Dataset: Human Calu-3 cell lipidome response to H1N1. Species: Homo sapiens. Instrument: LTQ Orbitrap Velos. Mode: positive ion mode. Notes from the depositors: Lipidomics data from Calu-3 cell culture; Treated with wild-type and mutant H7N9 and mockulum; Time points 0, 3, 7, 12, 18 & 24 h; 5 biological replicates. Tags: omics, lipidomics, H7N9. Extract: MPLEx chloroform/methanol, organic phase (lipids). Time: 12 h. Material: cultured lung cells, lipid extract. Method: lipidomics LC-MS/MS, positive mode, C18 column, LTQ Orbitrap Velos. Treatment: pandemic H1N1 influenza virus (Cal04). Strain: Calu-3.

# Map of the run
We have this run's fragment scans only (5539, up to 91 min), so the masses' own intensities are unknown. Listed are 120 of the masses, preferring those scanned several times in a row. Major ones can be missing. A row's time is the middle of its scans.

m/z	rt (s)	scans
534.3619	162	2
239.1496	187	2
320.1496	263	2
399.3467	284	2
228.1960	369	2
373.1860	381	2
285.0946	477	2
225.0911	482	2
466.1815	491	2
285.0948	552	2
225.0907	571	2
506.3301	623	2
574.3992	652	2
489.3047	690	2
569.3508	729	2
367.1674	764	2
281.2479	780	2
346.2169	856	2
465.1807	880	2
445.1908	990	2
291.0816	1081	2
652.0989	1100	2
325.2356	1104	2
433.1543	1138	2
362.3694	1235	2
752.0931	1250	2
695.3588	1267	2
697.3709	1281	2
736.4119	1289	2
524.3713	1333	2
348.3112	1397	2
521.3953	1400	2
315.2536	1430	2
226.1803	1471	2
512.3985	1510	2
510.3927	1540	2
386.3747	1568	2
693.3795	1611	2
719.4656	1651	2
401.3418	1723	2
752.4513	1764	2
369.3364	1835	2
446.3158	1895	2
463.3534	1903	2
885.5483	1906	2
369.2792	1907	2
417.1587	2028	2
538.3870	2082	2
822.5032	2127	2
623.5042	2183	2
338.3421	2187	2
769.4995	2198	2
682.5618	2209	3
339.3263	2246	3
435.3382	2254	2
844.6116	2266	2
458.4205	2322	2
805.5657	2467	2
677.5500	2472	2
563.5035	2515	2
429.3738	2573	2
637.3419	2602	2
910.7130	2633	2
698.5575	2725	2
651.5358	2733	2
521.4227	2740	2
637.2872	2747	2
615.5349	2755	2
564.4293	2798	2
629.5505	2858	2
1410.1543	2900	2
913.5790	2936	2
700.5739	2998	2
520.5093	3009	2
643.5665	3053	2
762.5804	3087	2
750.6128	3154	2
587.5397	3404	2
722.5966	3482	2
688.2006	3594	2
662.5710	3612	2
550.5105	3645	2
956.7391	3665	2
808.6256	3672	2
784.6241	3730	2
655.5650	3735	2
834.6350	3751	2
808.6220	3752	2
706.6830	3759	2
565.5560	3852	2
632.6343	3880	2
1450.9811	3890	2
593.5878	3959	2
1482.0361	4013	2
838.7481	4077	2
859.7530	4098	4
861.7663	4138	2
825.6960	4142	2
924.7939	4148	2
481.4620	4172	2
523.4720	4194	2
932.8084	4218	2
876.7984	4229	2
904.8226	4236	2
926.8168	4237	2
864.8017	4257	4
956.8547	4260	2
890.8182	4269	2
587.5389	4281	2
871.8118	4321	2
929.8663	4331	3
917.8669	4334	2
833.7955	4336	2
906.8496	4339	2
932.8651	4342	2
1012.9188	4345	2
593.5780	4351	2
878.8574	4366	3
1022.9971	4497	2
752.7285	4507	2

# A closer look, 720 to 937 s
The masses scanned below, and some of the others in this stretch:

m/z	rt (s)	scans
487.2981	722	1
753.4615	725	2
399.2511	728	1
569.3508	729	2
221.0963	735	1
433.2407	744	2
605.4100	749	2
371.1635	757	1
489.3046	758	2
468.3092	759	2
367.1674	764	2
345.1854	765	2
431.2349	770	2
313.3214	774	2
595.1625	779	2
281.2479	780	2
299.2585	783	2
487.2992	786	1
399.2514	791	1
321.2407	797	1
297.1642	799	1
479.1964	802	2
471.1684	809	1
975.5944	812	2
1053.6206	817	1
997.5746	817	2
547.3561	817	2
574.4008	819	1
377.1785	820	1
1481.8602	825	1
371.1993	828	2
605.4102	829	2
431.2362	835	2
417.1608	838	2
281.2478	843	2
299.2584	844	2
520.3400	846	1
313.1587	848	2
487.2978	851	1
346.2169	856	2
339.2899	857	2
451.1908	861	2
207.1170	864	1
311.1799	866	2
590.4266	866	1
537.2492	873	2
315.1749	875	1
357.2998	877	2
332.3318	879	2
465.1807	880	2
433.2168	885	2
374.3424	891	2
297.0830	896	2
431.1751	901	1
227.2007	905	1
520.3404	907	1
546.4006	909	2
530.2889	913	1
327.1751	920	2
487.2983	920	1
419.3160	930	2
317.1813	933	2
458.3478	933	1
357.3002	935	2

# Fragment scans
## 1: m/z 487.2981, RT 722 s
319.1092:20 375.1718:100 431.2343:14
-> C29H44O4P+; most likely C29H43O4P as [M+H]+. No structure assigned.
Peak assignments: 431.2343: C25H36O4P+ (loss of C4H8); 375.1718: C21H28O4P+ (loss of C8H16); 319.1092: C17H20O4P+ (loss of C12H24)
Structure candidates for C29H43O4P [M+H]+, most likely first: CC(C)(C)c1cc2c(c(C(C)(C)C)c1)OP(=O)(O)Oc1c(cc(C(C)(C)C)cc1C(C)(C)C)C2 0.48; CC(C)(C)c1ccc2c(C(C)(C)C)c1Cc1c(C(C)(C)C)ccc(c1C(C)(C)C)OP(=O)(O)O2 0.04; COP1(=O)Oc2c(cc(C(C)(C)C)cc2C(C)(C)C)-c2cc(C(C)(C)C)cc(C(C)(C)C)c2O1 0.04; CC(C)(C)c1cc2c(c(C(C)(C)C)c1)Cc1c(cc(C(C)(C)C)cc1C(C)(C)C)OP(=O)(O)O2 0.04; something else 0.40

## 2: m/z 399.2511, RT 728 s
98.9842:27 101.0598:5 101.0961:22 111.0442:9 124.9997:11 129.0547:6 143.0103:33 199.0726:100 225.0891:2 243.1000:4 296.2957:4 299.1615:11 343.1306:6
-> [M+H]+ of C18H39O7P. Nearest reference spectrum Tri(butoxyethyl)phosphate, CCCCOCCOP(=O)(OCCOCCCC)OCCOCCCC; the fit is partial, so an isomer is as likely.
Peak assignments: 299.1615: C12H28O6P+ (loss of C6H12O); 243.1000: C8H20O6P+ (loss of C10H20O); 225.0891: C8H18O5P+ (loss of C10H22O2); 199.0726: C6H16O5P+; 143.0103: C2H8O5P+; 124.9997: C2H6O4P+

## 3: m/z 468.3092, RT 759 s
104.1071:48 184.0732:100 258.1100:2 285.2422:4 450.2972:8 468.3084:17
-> Fragments are those of a lysophosphatidylcholine. Mass fits LPC 14:0, C22H46NO7P, as [M+H]+.
Peak assignments: 468.3084: C22H47NO7P+ (precursor); 450.2972: C22H45NO6P+ (loss of H2O); 184.0732: C5H15NO4P+; 104.1071: C5H14NO+

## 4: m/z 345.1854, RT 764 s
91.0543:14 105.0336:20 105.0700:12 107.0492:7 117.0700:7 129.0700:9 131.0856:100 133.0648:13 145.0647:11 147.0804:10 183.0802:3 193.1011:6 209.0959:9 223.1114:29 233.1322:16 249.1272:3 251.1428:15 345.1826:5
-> Tentative composition C24H25O2+.
Peak assignments: 345.1826: C24H25O2+ (precursor); 251.1428: C18H19O+ (loss of C6H6O); 233.1322: C18H17+ (loss of C6H8O2); 223.1114: C16H15O+ (loss of C8H10O); 209.0959: C15H13O+ (loss of C9H12O); 193.1011: C15H13+ (loss of C9H12O2); 147.0804: C10H11O+ (loss of C14H14O); 145.0647: C10H9O+; 133.0648: C9H9O+; 131.0856: C10H11+; 129.0700: C10H9+; 117.0700: C9H9+; 107.0492: C7H7O+; 105.0700: C8H9+; 105.0336: C7H5O+; 91.0543: C7H7+

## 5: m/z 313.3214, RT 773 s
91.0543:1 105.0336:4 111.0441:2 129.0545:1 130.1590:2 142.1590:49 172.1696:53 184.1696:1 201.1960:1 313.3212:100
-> C19H41N2O+; most likely C19H40N2O as [M+H]+. No structure assigned.
Peak assignments: 313.3212: C19H41N2O+ (precursor); 172.1696: C10H22NO+ (loss of C9H19N); 142.1590: C9H20N+ (loss of C10H21NO)
Structure candidates for C19H40N2O [M+H]+, most likely first: CCCCCCCCNCCC(=O)NCCCCCCCC (in silico) 0.10; something else 0.90

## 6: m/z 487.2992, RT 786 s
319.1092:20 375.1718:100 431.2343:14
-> C29H44O4P+; most likely C29H43O4P as [M+H]+. No structure assigned.
Peak assignments: 431.2343: C25H36O4P+ (loss of C4H8); 375.1718: C21H28O4P+ (loss of C8H16); 319.1092: C17H20O4P+ (loss of C12H24)
Structure candidates for C29H43O4P [M+H]+, most likely first: CC(C)(C)c1cc2c(c(C(C)(C)C)c1)OP(=O)(O)Oc1c(cc(C(C)(C)C)cc1C(C)(C)C)C2 0.48; CC(C)(C)c1ccc2c(C(C)(C)C)c1Cc1c(C(C)(C)C)ccc(c1C(C)(C)C)OP(=O)(O)O2 0.04; COP1(=O)Oc2c(cc(C(C)(C)C)cc2C(C)(C)C)-c2cc(C(C)(C)C)cc(C(C)(C)C)c2O1 0.04; CC(C)(C)c1cc2c(c(C(C)(C)C)c1)Cc1c(cc(C(C)(C)C)cc1C(C)(C)C)OP(=O)(O)O2 0.04; something else 0.40

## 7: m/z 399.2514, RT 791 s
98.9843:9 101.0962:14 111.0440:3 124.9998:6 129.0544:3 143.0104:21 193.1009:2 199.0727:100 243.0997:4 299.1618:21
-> Tentative: Tri(butoxyethyl)phosphate (C18H39O7P, [M+H]+), CCCCOCCOP(=O)(OCCOCCCC)OCCOCCCC, or a close isomer.
Peak assignments: 299.1618: C12H28O6P+ (loss of C6H12O); 243.0997: C8H20O6P+ (loss of C10H20O); 199.0727: C6H16O5P+; 143.0104: C2H8O5P+; 124.9998: C2H6O4P+; 101.0962: C6H13O+; 98.9843: H4O4P+

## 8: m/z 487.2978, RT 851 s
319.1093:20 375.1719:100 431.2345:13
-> C29H44O4P+; most likely C29H43O4P as [M+H]+. No structure assigned.
Peak assignments: 431.2345: C25H36O4P+ (loss of C4H8); 375.1719: C21H28O4P+ (loss of C8H16); 319.1093: C17H20O4P+ (loss of C12H24)
Structure candidates for C29H43O4P [M+H]+, most likely first: CC(C)(C)c1cc2c(c(C(C)(C)C)c1)OP(=O)(O)Oc1c(cc(C(C)(C)C)cc1C(C)(C)C)C2 0.48; CC(C)(C)c1ccc2c(C(C)(C)C)c1Cc1c(C(C)(C)C)ccc(c1C(C)(C)C)OP(=O)(O)O2 0.04; COP1(=O)Oc2c(cc(C(C)(C)C)cc2C(C)(C)C)-c2cc(C(C)(C)C)cc(C(C)(C)C)c2O1 0.04; CC(C)(C)c1cc2c(c(C(C)(C)C)c1)Cc1c(cc(C(C)(C)C)cc1C(C)(C)C)OP(=O)(O)O2 0.04; something else 0.40

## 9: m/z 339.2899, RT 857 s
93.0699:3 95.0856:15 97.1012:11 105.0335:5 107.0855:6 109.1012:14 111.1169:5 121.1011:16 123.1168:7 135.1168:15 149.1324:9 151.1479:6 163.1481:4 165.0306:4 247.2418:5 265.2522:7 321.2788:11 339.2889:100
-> Composition C21H39O3+; not identified further.
Peak assignments: 339.2889: C21H39O3+ (precursor); 321.2788: C21H37O2+ (loss of H2O); 265.2522: C18H33O+ (loss of C3H6O2); 247.2418: C18H31+ (loss of C3H8O3); 163.1481: C12H19+ (loss of C9H20O3); 151.1479: C11H19+ (loss of C10H20O3); 149.1324: C11H17+ (loss of C10H22O3); 135.1168: C10H15+; 123.1168: C9H15+; 121.1011: C9H13+; 111.1169: C8H15+; 109.1012: C8H13+; 107.0855: C8H11+; 105.0335: C7H5O+; 97.1012: C7H13+; 95.0856: C7H11+; 93.0699: C7H9+

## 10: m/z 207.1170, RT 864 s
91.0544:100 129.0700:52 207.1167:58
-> Composition C16H15+; not identified further.
Peak assignments: 207.1167: C16H15+ (precursor); 129.0700: C10H9+ (loss of C6H6); 91.0544: C7H7+ (loss of C9H8)

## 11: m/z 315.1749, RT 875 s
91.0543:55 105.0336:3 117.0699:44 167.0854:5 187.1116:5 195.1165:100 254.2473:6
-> Tentative composition C23H23O+.
Peak assignments: 195.1165: C15H15+ (loss of C8H8O); 187.1116: C13H15O+ (loss of C10H8); 167.0854: C13H11+ (loss of C10H12O); 117.0699: C9H9+ (loss of C14H14O); 91.0543: C7H7+

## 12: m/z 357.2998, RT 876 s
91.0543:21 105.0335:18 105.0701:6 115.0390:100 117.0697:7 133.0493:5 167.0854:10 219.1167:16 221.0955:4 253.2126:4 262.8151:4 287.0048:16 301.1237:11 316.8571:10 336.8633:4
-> C21H41O4+; most likely C21H40O4 as [M+H]+. No structure assigned. Likely class: Fatty Acyls.
Peak assignments: 133.0493: C5H9O4+; 117.0697: C9H9+; 115.0390: C5H7O3+; 105.0701: C8H9+; 105.0335: C7H5O+; 91.0543: C7H7+

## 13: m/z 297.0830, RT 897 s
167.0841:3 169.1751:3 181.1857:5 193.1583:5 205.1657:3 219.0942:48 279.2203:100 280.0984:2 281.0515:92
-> Tentative composition C12H13F3N2NaO2+.
Peak assignments: 281.0515: C11H9F3N2NaO2+ (loss of CH4); 219.0942: C9H13F2N2O2+ (loss of C3FNa)

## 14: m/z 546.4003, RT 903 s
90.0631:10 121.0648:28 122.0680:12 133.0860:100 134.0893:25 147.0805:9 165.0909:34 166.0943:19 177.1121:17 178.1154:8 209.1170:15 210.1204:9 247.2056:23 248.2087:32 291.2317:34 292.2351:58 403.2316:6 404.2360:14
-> C29H56NO8+; most likely C29H52O8 as [M+NH4]+. No structure assigned.
Peak assignments: 403.2316: C20H35O8+ (loss of C9H21N); 291.2317: C19H31O2+; 247.2056: C17H27O+; 209.1170: C12H17O3+; 165.0909: C10H13O2+; 147.0805: C10H11O+; 121.0648: C8H9O+
Structure candidates for C29H52O8 [M+NH4]+, most likely first: CCCCCCCCCc1ccc(OCCOCCOCCOCCOCCOCCOCCO)cc1 0.35; CCCCCCC(C)(C)c1ccc(OCCOCCOCCOCCOCCOCCOCCO)cc1 0.15; something else 0.50

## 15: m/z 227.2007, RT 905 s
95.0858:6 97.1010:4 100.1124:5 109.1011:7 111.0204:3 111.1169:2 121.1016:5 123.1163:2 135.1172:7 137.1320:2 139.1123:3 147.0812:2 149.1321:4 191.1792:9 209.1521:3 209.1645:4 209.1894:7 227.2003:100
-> Composition C14H27O2+; not identified further.
Peak assignments: 227.2003: C14H27O2+ (precursor); 209.1894: C14H25O+ (loss of H2O); 191.1792: C14H23+ (loss of 2 H2O); 149.1321: C11H17+; 139.1123: C9H15O+ (loss of C5H12O); 137.1320: C10H17+ (loss of C4H10O2); 123.1163: C9H15+ (loss of C5H12O2); 121.1016: C9H13+; 111.1169: C8H15+ (loss of C6H12O2); 109.1011: C8H13+ (loss of C6H14O2); 97.1010: C7H13+ (loss of C7H14O2); 95.0858: C7H11+ (loss of C7H16O2)

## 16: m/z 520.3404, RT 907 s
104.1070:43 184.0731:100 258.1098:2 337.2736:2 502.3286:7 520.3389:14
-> Lipid: LPC 18:2 (C26H50NO7P, [M+H]+).
Peak assignments: 520.3389: C26H51NO7P+ (precursor); 502.3286: C26H49NO6P+ (loss of H2O); 184.0731: C5H15NO4P+; 104.1070: C5H14NO+

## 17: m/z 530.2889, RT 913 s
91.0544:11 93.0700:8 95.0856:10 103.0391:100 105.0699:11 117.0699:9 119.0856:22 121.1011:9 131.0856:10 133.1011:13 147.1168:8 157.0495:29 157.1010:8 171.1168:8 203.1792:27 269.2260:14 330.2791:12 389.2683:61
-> C26H45NO8P+; most likely C26H44NO8P as [M+H]+. No structure assigned.
Peak assignments: 389.2683: C24H37O4+ (loss of C2H8NO4P); 330.2791: C22H36NO+; 269.2260: C20H29+; 203.1792: C15H23+; 171.1168: C13H15+; 157.1010: C12H13+; 157.0495: C7H9O4+; 147.1168: C11H15+; 133.1011: C10H13+; 131.0856: C10H11+; 121.1011: C9H13+; 119.0856: C9H11+; 117.0699: C9H9+; 105.0699: C8H9+; 103.0391: C4H7O3+; 95.0856: C7H11+; 93.0700: C7H9+; 91.0544: C7H7+
Structure candidates for C26H44NO8P [M+H]+, most likely first: CCCCCC=CCC=CCC=CCC=CCCCC(=O)OCC(COP(=O)(O)OCCN)OC=O (in silico) 0.07; CCCCCC=CCC=CCC=CCC=CCCCC(=O)OC(COC=O)COP(=O)(O)OCCN (in silico) 0.06; something else 0.87

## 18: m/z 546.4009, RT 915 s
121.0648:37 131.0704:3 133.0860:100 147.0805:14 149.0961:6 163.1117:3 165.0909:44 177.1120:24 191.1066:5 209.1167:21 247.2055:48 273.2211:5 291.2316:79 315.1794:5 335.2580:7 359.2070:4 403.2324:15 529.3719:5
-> [M+NH4]+ of C29H52O8; a weak lead is CCCCCCCCCc1ccc(OCCOCCOCCOCCOCCOCCOCCO)cc1 or something close to it.
Peak assignments: 529.3719: C29H53O8+ (loss of NH3); 403.2324: C20H35O8+ (loss of C9H21N); 315.1794: C16H27O6+; 291.2316: C19H31O2+; 273.2211: C19H29O+; 247.2055: C17H27O+; 209.1167: C12H17O3+; 191.1066: C12H15O2+; 165.0909: C10H13O2+; 149.0961: C10H13O+; 147.0805: C10H11O+; 121.0648: C8H9O+
Structure candidates for C29H52O8 [M+NH4]+, most likely first: CCCCCCCCCc1ccc(OCCOCCOCCOCCOCCOCCOCCO)cc1 0.18; CCCCCCC(C)(C)c1ccc(OCCOCCOCCOCCOCCOCCOCCO)cc1 0.17; something else 0.65

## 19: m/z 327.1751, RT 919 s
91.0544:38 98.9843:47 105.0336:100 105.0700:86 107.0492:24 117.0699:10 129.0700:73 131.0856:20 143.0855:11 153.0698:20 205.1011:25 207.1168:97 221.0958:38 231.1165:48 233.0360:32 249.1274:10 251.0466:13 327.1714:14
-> Tentative composition C24H23O+.
Peak assignments: 327.1714: C24H23O+ (precursor); 249.1274: C18H17O+ (loss of C6H6); 231.1165: C18H15+ (loss of C6H8O); 221.0958: C16H13O+ (loss of C8H10); 207.1168: C16H15+ (loss of C8H8O); 205.1011: C16H13+ (loss of C8H10O); 153.0698: C12H9+ (loss of C12H14O); 143.0855: C11H11+ (loss of C13H12O); 131.0856: C10H11+ (loss of C14H12O); 129.0700: C10H9+ (loss of C14H14O); 117.0699: C9H9+; 107.0492: C7H7O+; 105.0700: C8H9+; 105.0336: C7H5O+; 91.0544: C7H7+

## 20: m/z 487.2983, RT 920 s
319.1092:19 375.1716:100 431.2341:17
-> C29H44O4P+; most likely C29H43O4P as [M+H]+. No structure assigned. Likely class: Organic phosphoric acids and derivatives.
Peak assignments: 431.2341: C25H36O4P+ (loss of C4H8); 375.1716: C21H28O4P+ (loss of C8H16); 319.1092: C17H20O4P+ (loss of C12H24)
Structure candidates for C29H43O4P [M+H]+, most likely first: CC(C)(C)c1cc2c(c(C(C)(C)C)c1)OP(=O)(O)Oc1c(cc(C(C)(C)C)cc1C(C)(C)C)C2 0.47; CC(C)(C)c1ccc2c(C(C)(C)C)c1Cc1c(C(C)(C)C)ccc(c1C(C)(C)C)OP(=O)(O)O2 0.04; COP1(=O)Oc2c(cc(C(C)(C)C)cc2C(C)(C)C)-c2cc(C(C)(C)C)cc(C(C)(C)C)c2O1 0.04; CC(C)(C)c1cc2c(c(C(C)(C)C)c1)Cc1c(cc(C(C)(C)C)cc1C(C)(C)C)OP(=O)(O)O2 0.04; something else 0.41

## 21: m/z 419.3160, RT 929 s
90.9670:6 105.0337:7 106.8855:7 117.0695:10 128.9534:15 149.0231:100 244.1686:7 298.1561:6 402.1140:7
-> C26H43O4+; most likely C26H42O4 as [M+H]+. No structure assigned.
Peak assignments: 149.0231: C8H5O3+; 117.0695: C9H9+; 105.0337: C7H5O+
Structure candidates for C26H42O4 [M+H]+, most likely first: Diisononyl phthalate, CC(C)CCCCCCOC(=O)c1ccccc1C(=O)OCCCCCCC(C)C 0.18; Octyl decyl phthalate, CCCCCCCCCCOC(=O)c1ccccc1C(=O)OCCCCCCCC 0.06; Di(2-nonyl) phthalate, CCCCCCCC(C)OC(=O)c1ccccc1C(=O)OC(C)CCCCCCC 0.04; Dinonyl phthalate, CCCCCCCCCOC(=O)c1ccccc1C(=O)OCCCCCCCCC 0.03; something else 0.69

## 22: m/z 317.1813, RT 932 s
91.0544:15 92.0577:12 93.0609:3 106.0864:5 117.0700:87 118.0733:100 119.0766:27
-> Fragments with one fitting formula: 117.0700 C9H9+, 91.0544 C7H7+. No confident formula. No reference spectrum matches.

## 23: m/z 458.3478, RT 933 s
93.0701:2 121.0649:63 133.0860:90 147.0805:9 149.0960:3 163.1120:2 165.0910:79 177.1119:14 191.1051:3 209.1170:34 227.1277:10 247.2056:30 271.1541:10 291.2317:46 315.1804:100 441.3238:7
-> C25H48NO6+; most likely C25H44O6 as [M+NH4]+. No structure assigned.
Peak assignments: 441.3238: C25H45O6+ (loss of NH3); 315.1804: C16H27O6+ (loss of C9H21N); 271.1541: C14H23O5+ (loss of C11H25NO); 247.2056: C17H27O+; 227.1277: C12H19O4+; 209.1170: C12H17O3+; 165.0910: C10H13O2+; 147.0805: C10H11O+; 121.0649: C8H9O+
Structure candidates for C25H44O6 [M+NH4]+, most likely first: CCCCCCC(C)(C)c1ccc(OCCOCCOCCOCCOCCO)cc1 0.43; CCCCCCCCCc1ccc(OCCOCCOCCOCCOCCO)cc1 0.11; CCCCCC(C)(CC)c1ccc(OCCOCCOCCOCCOCCO)cc1 0.04; CCC(C)CCC(CC)c1ccc(OCCOCCOCCOCCOCCO)cc1 0.04; something else 0.38

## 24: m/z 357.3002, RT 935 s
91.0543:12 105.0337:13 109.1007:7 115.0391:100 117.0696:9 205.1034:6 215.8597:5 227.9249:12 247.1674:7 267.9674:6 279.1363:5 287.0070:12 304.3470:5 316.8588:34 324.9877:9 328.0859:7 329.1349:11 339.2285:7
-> C21H41O4+; most likely C21H40O4 as [M+H]+. No structure assigned.
Peak assignments: 117.0696: C9H9+; 115.0391: C5H7O3+; 109.1007: C8H13+; 105.0337: C7H5O+; 91.0543: C7H7+

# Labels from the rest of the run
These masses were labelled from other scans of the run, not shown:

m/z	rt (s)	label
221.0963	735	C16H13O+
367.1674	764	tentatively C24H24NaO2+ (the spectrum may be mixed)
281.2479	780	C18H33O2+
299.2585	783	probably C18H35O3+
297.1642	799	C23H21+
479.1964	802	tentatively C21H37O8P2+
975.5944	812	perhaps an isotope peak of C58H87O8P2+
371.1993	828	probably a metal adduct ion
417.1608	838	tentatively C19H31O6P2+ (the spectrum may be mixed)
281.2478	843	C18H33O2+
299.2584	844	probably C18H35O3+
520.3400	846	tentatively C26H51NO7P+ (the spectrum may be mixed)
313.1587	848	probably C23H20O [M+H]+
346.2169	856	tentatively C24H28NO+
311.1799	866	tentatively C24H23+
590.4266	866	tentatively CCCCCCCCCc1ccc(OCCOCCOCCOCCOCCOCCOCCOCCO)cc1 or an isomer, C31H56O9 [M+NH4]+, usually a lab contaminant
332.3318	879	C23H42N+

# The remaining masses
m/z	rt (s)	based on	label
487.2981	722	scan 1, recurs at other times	probably C29H43O4P [M+H]+ (perhaps background, or a peak's tail)
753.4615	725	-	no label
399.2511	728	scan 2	tentatively Tri(butoxyethyl)phosphate or an isomer, C18H39O7P [M+H]+, usually a lab contaminant
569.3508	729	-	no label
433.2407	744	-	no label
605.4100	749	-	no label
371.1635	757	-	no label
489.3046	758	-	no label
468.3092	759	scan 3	LPC 14:0, C22H46NO7P [M+H]+
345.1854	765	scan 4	tentatively C24H25O2+
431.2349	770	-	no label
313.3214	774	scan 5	probably C19H40N2O [M+H]+
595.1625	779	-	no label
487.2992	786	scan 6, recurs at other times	probably C29H43O4P [M+H]+ (perhaps background, or a peak's tail)
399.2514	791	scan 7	tentatively Tri(butoxyethyl)phosphate or an isomer, C18H39O7P [M+H]+, usually a lab contaminant
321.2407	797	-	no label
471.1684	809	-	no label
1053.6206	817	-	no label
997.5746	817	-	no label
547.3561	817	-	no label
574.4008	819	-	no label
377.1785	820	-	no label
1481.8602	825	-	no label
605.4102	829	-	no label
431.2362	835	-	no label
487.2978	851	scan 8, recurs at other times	probably C29H43O4P [M+H]+ (perhaps background, or a peak's tail)
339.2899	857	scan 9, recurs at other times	C21H39O3+ (perhaps background, or a peak's tail)
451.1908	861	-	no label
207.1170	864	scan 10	C16H15+
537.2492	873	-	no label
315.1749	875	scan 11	tentatively C23H23O+
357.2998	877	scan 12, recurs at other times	probably C21H40O4 [M+H]+ (perhaps background, or a peak's tail)
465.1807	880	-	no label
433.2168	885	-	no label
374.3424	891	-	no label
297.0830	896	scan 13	tentatively C12H13F3N2NaO2+
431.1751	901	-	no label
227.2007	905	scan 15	C14H27O2+
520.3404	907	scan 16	LPC 18:2, C26H50NO7P [M+H]+
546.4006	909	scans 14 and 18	tentatively CCCCCCCCCc1ccc(OCCOCCOCCOCCOCCOCCOCCO)cc1 or an isomer, C29H52O8 [M+NH4]+, usually a lab contaminant
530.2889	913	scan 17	probably C26H44NO8P [M+H]+
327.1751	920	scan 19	tentatively C24H23O+
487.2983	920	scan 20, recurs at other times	probably C29H43O4P [M+H]+ (perhaps background, or a peak's tail)
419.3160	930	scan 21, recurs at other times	probably C26H42O4 [M+H]+ (perhaps background, or a peak's tail)
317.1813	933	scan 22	no label
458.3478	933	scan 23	probably C25H44O6 [M+NH4]+
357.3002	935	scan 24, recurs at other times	probably C21H40O4 [M+H]+ (perhaps background, or a peak's tail)